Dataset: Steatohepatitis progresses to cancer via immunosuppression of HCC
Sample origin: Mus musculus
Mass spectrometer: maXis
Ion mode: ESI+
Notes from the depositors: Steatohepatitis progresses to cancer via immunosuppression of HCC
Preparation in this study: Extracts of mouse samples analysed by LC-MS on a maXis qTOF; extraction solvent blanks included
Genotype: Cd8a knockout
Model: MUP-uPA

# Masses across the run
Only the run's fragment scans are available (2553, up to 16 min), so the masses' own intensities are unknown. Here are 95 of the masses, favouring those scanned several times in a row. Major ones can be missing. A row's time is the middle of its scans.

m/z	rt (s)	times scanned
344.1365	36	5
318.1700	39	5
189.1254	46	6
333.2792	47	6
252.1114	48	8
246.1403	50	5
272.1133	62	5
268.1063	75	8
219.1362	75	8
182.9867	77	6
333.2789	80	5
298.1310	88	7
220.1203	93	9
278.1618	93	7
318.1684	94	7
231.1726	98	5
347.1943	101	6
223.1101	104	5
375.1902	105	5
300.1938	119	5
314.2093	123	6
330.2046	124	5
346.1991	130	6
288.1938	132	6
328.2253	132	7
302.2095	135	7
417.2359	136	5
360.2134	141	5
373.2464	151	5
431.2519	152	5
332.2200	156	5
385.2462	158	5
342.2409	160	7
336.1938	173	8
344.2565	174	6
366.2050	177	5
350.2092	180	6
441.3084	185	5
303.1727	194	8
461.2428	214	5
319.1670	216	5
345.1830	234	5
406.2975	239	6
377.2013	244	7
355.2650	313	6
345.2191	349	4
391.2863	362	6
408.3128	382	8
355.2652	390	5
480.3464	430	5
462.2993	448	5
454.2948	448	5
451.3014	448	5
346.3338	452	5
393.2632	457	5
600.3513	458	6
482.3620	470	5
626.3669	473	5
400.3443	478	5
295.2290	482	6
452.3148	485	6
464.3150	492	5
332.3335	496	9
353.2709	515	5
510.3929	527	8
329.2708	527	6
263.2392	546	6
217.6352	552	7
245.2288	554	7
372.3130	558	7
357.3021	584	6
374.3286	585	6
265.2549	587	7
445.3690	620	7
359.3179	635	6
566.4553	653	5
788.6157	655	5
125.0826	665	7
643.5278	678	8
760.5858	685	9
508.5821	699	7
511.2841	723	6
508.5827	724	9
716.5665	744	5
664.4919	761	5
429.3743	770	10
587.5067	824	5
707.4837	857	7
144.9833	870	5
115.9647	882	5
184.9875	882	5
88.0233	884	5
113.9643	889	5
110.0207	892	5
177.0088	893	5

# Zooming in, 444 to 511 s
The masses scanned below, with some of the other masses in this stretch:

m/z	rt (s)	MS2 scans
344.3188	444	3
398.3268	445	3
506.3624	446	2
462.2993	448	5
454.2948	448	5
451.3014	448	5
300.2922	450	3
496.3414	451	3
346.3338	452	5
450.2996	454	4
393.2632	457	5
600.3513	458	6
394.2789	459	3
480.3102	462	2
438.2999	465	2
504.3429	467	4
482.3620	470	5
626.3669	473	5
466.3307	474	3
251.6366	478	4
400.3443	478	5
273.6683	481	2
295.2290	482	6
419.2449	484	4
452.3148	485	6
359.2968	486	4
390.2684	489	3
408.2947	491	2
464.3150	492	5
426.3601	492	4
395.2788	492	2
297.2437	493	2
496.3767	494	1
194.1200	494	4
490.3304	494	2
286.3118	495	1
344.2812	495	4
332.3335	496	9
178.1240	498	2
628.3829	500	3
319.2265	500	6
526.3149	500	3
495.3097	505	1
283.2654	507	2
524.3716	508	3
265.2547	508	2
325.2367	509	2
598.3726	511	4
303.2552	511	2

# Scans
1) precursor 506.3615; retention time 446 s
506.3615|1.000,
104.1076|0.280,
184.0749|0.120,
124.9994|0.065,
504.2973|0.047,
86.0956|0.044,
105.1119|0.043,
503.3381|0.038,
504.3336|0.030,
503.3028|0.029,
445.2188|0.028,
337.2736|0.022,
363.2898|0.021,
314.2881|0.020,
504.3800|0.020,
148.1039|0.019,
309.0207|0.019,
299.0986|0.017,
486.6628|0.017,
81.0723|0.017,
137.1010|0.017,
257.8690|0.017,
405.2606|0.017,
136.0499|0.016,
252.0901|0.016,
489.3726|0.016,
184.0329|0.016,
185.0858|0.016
Composition C26H53NO6P+; not identified further. Estimated probability 1.00. Likely class: Glycerophospholipids.
Assigned peaks: 86.0956 C5H12N+; 104.1076 C5H14NO+; 124.9994 C2H6O4P+; 337.2736 C21H37O3+; 363.2898 C23H39O3+; 506.3615 C26H53NO6P+ (precursor)

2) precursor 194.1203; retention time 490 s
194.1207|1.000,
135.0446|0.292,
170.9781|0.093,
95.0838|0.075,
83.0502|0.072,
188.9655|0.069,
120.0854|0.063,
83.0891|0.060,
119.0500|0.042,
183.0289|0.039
Composition C11H16NO2+; not identified further. This scan alone may not settle the call. Estimated probability 0.92.
Assigned peaks: 83.0502 C5H7O+ (C6H9NO lost); 119.0500 C8H7O+ (C3H9NO lost); 135.0446 C8H7O2+ (C3H9N lost); 194.1207 C11H16NO2+ (precursor)

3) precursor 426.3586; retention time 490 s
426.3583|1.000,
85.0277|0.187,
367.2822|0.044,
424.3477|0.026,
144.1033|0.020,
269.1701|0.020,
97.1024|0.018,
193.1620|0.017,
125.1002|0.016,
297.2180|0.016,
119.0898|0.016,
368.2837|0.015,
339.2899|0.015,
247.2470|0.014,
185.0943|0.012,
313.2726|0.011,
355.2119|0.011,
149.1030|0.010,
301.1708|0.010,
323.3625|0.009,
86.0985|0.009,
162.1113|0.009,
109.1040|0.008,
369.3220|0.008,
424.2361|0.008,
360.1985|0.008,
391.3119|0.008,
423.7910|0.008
[M+H]+ of CAR 18:1, C25H47NO4 (rule-based lipid annotation).
Assigned peaks: 85.0277 C4H5O2+; 86.0985 C5H12N+; 97.1024 C7H13+; 144.1033 C7H14NO2+; 193.1620 C13H21O+; 313.2726 C19H37O3+ (C6H11NO lost); 339.2899 C21H39O3+ (C4H9NO lost); 367.2822 C22H39O4+ (C3H9N lost); 426.3583 C25H48NO4+ (precursor)

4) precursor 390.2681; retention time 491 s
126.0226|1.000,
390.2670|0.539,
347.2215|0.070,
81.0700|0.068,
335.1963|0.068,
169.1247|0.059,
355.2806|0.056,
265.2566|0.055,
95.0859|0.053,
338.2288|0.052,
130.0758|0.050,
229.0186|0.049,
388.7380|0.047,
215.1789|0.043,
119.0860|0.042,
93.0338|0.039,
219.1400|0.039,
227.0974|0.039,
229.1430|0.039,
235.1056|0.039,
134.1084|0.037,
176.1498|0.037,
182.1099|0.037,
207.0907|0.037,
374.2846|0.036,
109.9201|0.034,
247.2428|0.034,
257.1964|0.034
A weak lead: FA 18:1 amide of taurine, C20H39NO4S, [M+H]+. Estimated probability 0.58.
Assigned peaks: 81.0700 C6H9+; 95.0859 C7H11+; 119.0860 C9H11+; 126.0226 C2H8NO3S+; 169.1247 C10H17O2+; 265.2566 C18H33O+ (C2H7NO3S lost); 390.2670 C20H40NO4S+ (precursor)

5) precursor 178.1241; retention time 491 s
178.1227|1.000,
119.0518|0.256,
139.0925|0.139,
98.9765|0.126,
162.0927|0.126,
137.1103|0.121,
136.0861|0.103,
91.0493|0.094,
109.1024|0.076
Tentative composition C11H16NO+. This scan alone may not settle the call.

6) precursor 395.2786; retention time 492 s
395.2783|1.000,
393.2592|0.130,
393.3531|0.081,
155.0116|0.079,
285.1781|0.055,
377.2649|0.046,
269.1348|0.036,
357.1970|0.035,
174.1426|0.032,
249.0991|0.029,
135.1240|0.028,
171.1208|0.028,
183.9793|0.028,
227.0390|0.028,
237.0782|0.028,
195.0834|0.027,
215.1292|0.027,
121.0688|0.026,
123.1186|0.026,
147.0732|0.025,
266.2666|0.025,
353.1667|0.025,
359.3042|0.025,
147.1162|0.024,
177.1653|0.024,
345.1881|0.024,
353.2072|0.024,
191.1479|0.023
Neutral losses: HCl to 359.3042. Fragments with one fitting formula: 123.1186 C9H15+. No confident formula. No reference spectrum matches.

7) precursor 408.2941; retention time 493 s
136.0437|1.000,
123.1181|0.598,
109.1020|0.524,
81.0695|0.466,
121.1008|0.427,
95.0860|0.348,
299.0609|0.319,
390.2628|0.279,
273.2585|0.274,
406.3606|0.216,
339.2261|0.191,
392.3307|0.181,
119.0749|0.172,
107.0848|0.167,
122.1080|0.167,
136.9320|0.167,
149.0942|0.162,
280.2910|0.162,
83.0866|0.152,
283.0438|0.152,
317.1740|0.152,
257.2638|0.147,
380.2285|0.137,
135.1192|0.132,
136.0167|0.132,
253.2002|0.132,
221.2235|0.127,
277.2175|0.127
Ion C24H42NO2S+, likely [M+H]+ of C24H41NO2S; structure open. Estimated probability 0.89. Likely class: Prenol lipids. This scan alone may not settle the call.
Candidates for C24H41NO2S [M+H]+, with the chance of each: 26% COC(=O)C(N)CSCC=C(C)CCC=C(C)CCC=C(C)CCC=C(C)C; 4% COC(=O)C(CS)NCC=C(C)CCC=C(C)CCC=C(C)CCC=C(C)C; 3% COC(=O)C(N)CSC(C=C(C)CCC=C(C)C)CC=C(C)CCC=C(C)C; 67% something else
Assigned peaks: 81.0695 C6H9+; 83.0866 C6H11+; 95.0860 C7H11+; 107.0848 C8H11+; 109.1020 C8H13+; 121.1008 C9H13+; 123.1181 C9H15+; 135.1192 C10H15+; 136.0437 C4H10NO2S+; 253.2002 C16H29S+ (C8H13NO2 lost); 273.2585 C20H33+ (C4H9NO2S lost); 277.2175 C18H29O2+ (C6H13NS lost)

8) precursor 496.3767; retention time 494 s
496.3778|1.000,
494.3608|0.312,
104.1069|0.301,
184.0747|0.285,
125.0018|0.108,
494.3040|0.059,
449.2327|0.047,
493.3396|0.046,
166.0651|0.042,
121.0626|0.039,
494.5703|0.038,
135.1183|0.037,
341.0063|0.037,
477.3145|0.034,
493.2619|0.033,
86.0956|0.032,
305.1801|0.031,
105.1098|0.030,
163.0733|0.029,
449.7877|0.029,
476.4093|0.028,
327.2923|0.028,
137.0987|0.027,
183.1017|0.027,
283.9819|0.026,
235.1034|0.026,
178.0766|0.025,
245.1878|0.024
Ion C25H55NO6P+, likely [M+H]+ of C25H54NO6P; structure open. Estimated probability 0.78. Likely class: Glycerophospholipids.
Assigned peaks: 86.0956 C5H12N+; 104.1069 C5H14NO+; 125.0018 C2H6O4P+; 135.1183 C10H15+; 137.0987 C9H13O+; 183.1017 C10H15O3+; 327.2923 C20H39O3+; 496.3778 C25H55NO6P+ (precursor)

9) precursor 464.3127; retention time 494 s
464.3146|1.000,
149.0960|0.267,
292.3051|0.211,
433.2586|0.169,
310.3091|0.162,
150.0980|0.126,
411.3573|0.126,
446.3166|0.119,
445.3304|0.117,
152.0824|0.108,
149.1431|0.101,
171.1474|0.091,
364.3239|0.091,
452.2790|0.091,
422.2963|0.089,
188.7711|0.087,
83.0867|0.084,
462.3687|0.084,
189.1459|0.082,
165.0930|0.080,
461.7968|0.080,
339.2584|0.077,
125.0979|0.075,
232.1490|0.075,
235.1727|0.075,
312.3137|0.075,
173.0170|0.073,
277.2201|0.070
Appears at about the same time as scan 3, and together they fit one molecule, C25H47NO4, as [M+H]+ there and [M+K]+ here. Going by this scan only: Composition C23H47NO6P+; not identified further. This scan alone may not settle the call.

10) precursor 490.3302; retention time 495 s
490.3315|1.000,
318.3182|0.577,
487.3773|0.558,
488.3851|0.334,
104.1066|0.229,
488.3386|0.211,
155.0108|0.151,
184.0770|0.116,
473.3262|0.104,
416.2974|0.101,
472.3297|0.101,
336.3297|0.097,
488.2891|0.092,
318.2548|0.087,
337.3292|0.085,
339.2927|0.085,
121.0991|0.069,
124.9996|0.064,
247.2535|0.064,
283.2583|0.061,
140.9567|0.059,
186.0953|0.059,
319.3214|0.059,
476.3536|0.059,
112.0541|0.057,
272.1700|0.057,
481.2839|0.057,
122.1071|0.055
A weak lead: LPE O-20:3, C25H48NO6P, [M+H]+. This scan alone may not settle the call. Estimated probability 0.69.
Assigned peaks: 104.1066 C5H14NO+; 124.9996 C2H6O4P+; 155.0108 C3H8O5P+; 184.0770 C12H10NO+; 318.3182 C22H40N+ (C3H9O6P lost); 336.3297 C22H42NO+ (C3H7O5P lost); 339.2927 C21H39O3+ (C4H10NO3P lost); 416.2974 C22H43NO4P+ (C3H6O2 lost); 490.3315 C25H49NO6P+ (precursor)

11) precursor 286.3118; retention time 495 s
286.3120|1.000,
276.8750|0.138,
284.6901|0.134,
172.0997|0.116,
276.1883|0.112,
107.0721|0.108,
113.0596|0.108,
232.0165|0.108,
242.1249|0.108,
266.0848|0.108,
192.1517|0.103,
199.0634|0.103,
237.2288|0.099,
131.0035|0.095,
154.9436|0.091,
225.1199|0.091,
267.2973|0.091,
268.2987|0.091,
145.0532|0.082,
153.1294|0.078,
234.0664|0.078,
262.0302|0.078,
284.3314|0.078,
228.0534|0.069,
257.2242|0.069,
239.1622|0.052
Tentative composition C18H40NO+. This scan alone may not settle the call.

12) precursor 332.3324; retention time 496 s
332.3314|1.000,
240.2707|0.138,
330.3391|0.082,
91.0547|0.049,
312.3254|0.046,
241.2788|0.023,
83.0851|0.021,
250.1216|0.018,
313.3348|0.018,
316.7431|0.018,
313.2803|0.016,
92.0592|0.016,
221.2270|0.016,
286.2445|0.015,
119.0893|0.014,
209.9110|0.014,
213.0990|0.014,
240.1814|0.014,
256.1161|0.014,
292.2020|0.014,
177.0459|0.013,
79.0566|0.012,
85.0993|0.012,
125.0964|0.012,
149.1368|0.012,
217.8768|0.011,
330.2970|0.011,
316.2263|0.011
Tentatively Benzyl-dimethyl-tetradecylammonium, CCCCCCCCCCCCCC[N+](C)(C)Cc1ccccc1 or a related isomer (C23H42N, [M]+).

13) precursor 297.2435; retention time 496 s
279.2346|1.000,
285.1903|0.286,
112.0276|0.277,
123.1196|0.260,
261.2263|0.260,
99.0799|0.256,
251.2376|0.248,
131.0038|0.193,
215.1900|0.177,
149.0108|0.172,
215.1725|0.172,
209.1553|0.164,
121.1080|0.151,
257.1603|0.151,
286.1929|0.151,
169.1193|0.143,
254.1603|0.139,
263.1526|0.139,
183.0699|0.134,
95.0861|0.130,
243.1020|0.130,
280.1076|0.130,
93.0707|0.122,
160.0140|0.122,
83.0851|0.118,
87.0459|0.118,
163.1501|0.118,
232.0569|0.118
Composition C18H33O3+; not identified further. Some main peaks are unassigned, so the spectrum may be mixed.

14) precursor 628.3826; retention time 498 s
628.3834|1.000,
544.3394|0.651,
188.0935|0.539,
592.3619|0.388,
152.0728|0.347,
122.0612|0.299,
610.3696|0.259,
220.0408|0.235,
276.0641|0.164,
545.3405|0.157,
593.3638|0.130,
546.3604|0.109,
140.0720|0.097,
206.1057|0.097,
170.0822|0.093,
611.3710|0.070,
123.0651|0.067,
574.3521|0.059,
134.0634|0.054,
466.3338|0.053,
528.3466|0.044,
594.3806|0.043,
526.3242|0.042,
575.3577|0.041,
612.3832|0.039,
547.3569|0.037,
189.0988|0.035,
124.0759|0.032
Neutral losses: H2O to 610.3696, 2 H2O to 592.3619. Formula candidates: C31H54N3O10+, score 0.43. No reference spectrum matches.

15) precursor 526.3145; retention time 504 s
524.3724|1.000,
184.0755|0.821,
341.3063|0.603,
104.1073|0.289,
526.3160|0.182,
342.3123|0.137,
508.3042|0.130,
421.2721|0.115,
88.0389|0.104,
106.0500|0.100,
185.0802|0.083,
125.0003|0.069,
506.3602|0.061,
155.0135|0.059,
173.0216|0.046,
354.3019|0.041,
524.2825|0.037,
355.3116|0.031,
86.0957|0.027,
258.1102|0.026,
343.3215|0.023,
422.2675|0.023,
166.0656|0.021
Composition C24H49NO9P+; not identified further. Estimated probability 1.00. Likely class: Glycerophospholipids.
Assigned peaks: 88.0389 C3H6NO2+; 104.1073 C5H14NO+; 106.0500 C3H8NO3+; 125.0003 C2H6O4P+; 173.0216 C3H10O6P+; 341.3063 C21H41O3+ (C3H8NO6P lost); 354.3019 C21H40NO3+ (C3H9O6P lost); 421.2721 C21H42O6P+ (C3H7NO3 lost); 508.3042 C24H47NO8P+ (H2O lost); 526.3160 C24H49NO9P+ (precursor)

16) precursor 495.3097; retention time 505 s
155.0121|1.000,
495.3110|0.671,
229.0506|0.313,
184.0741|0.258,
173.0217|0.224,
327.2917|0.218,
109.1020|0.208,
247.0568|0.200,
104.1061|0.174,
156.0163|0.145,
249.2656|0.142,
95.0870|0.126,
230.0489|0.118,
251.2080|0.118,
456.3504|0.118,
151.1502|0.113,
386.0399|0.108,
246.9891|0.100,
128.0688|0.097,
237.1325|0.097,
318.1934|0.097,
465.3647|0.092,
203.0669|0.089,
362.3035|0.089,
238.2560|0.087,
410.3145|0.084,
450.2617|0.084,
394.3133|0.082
A weak lead: LPG O-18:2, C24H47O8P, [M+H]+. Estimated probability 0.55.
Assigned peaks: 95.0870 C7H11+; 109.1020 C8H13+; 151.1502 C11H19+; 173.0217 C3H10O6P+; 203.0669 C5H16O6P+; 327.2917 C20H39O3+ (C4H9O5P lost); 495.3110 C24H48O8P+ (precursor)

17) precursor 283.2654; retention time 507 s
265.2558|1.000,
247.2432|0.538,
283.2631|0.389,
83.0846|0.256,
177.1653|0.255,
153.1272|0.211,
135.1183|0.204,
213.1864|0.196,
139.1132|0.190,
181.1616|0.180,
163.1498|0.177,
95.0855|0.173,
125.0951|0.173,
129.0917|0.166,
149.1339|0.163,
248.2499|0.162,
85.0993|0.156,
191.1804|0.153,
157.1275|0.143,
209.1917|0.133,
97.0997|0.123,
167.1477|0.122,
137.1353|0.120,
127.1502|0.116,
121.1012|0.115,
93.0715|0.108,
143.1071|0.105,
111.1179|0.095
Ion C18H35O2+, likely [M+H]+ of C18H34O2; structure open. Estimated probability 0.79.
Assigned peaks: 83.0846 C6H11+; 93.0715 C7H9+; 95.0855 C7H11+ (C11H24O2 lost); 111.1179 C8H15+ (C10H20O2 lost); 121.1012 C9H13+; 125.0951 C8H13O+ (C10H22O lost); 127.1502 C9H19+ (C9H16O2 lost); 129.0917 C7H13O2+ (C11H22 lost); 135.1183 C10H15+; 139.1132 C9H15O+ (C9H20O lost); 143.1071 C8H15O2+ (C10H20 lost); 149.1339 C11H17+; 153.1272 C10H17O+ (C8H18O lost); 181.1616 C12H21O+ (C6H14O lost); 209.1917 C14H25O+ (C4H10O lost); 213.1864 C13H25O2+ (C5H10 lost); 247.2432 C18H31+ (2 H2O lost); 265.2558 C18H33O+ (H2O lost); 283.2631 C18H35O2+ (precursor)

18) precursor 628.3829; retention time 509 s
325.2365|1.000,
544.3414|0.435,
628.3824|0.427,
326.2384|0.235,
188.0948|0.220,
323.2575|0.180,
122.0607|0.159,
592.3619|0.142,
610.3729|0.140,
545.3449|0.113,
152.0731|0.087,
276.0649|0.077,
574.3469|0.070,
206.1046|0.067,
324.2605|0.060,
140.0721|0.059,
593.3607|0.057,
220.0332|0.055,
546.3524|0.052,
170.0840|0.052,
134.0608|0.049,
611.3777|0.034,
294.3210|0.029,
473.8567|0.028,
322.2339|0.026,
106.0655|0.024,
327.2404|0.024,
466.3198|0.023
Neutral losses: H2O to 610.3729, 2 H2O to 592.3619. Formula candidates: C31H54N3O10+, score 0.16. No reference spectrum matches.

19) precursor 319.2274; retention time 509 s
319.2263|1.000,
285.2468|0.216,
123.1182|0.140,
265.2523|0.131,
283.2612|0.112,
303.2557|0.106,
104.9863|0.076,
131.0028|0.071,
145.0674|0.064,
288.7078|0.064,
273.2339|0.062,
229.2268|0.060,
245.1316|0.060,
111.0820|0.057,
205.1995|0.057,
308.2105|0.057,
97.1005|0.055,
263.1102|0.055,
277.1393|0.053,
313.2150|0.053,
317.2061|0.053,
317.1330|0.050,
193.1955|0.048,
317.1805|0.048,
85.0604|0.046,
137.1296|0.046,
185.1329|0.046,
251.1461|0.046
Tentative composition C20H31O3+. This scan alone may not settle the call.

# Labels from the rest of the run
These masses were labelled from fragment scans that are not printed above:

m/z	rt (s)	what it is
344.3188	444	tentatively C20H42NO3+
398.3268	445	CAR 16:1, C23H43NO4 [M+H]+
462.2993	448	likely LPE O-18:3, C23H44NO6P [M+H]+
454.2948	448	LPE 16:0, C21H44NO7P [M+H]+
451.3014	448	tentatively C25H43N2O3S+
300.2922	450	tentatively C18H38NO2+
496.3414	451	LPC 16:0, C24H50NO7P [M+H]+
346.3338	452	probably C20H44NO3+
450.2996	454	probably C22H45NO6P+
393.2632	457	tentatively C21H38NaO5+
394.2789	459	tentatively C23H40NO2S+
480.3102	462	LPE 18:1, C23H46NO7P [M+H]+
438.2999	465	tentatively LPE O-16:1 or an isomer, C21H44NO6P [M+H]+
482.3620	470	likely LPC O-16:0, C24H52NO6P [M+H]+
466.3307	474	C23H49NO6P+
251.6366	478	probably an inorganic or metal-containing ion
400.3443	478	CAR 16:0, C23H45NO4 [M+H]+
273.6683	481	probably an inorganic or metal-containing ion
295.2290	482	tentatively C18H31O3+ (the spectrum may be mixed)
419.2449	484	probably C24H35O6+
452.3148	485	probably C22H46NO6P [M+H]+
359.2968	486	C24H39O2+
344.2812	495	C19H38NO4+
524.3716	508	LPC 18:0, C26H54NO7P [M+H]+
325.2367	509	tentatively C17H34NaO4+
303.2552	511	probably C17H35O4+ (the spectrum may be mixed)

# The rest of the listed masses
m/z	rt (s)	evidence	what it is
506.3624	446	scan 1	C26H53NO6P+
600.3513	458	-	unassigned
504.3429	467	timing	probably [M+Na]+ of the molecule that gives 482.3620 (likely LPC O-16:0)
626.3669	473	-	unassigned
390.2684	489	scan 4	tentatively FA 18:1 amide of taurine, C20H39NO4S [M+H]+
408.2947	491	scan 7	probably C24H41NO2S [M+H]+
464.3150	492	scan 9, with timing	probably C23H47NO6P+, though it may just be [M+K]+ of the molecule that gives 426.3601 (CAR 18:1)
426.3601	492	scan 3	CAR 18:1, C25H47NO4 [M+H]+
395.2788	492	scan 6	unassigned
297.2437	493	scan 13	probably C18H33O3+ (the spectrum may be mixed)
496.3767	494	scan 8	probably C25H54NO6P [M+H]+
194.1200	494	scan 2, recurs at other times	probably C11H16NO2+ (perhaps background, or a peak's tail)
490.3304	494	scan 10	tentatively LPE O-20:3, C25H48NO6P [M+H]+
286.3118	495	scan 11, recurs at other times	tentatively C18H40NO+ (perhaps background, or a peak's tail)
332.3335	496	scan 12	tentatively Benzyl-dimethyl-tetradecylammonium or an isomer, C23H42N [M]+, usually a lab contaminant
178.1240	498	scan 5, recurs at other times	tentatively C11H16NO+ (perhaps background, or a peak's tail)
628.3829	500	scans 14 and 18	unassigned
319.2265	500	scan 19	tentatively C20H31O3+
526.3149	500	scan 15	C24H49NO9P+
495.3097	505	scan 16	tentatively LPG O-18:2, C24H47O8P [M+H]+
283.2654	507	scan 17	probably C18H34O2 [M+H]+
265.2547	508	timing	probably [M+H-H2O]+ of the molecule that gives 283.2654 (C18H34O2)
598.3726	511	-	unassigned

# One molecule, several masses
- At 470 s, 2 masses probably come from one molecule, likely LPC O-16:0 (C24H52NO6P): 482.3620 [M+H]+ and 504.3429 [M+Na]+.
- At 507 s, 2 masses probably come from one molecule, C18H34O2: 283.2654 [M+H]+ and 265.2547 [M+H-H2O]+.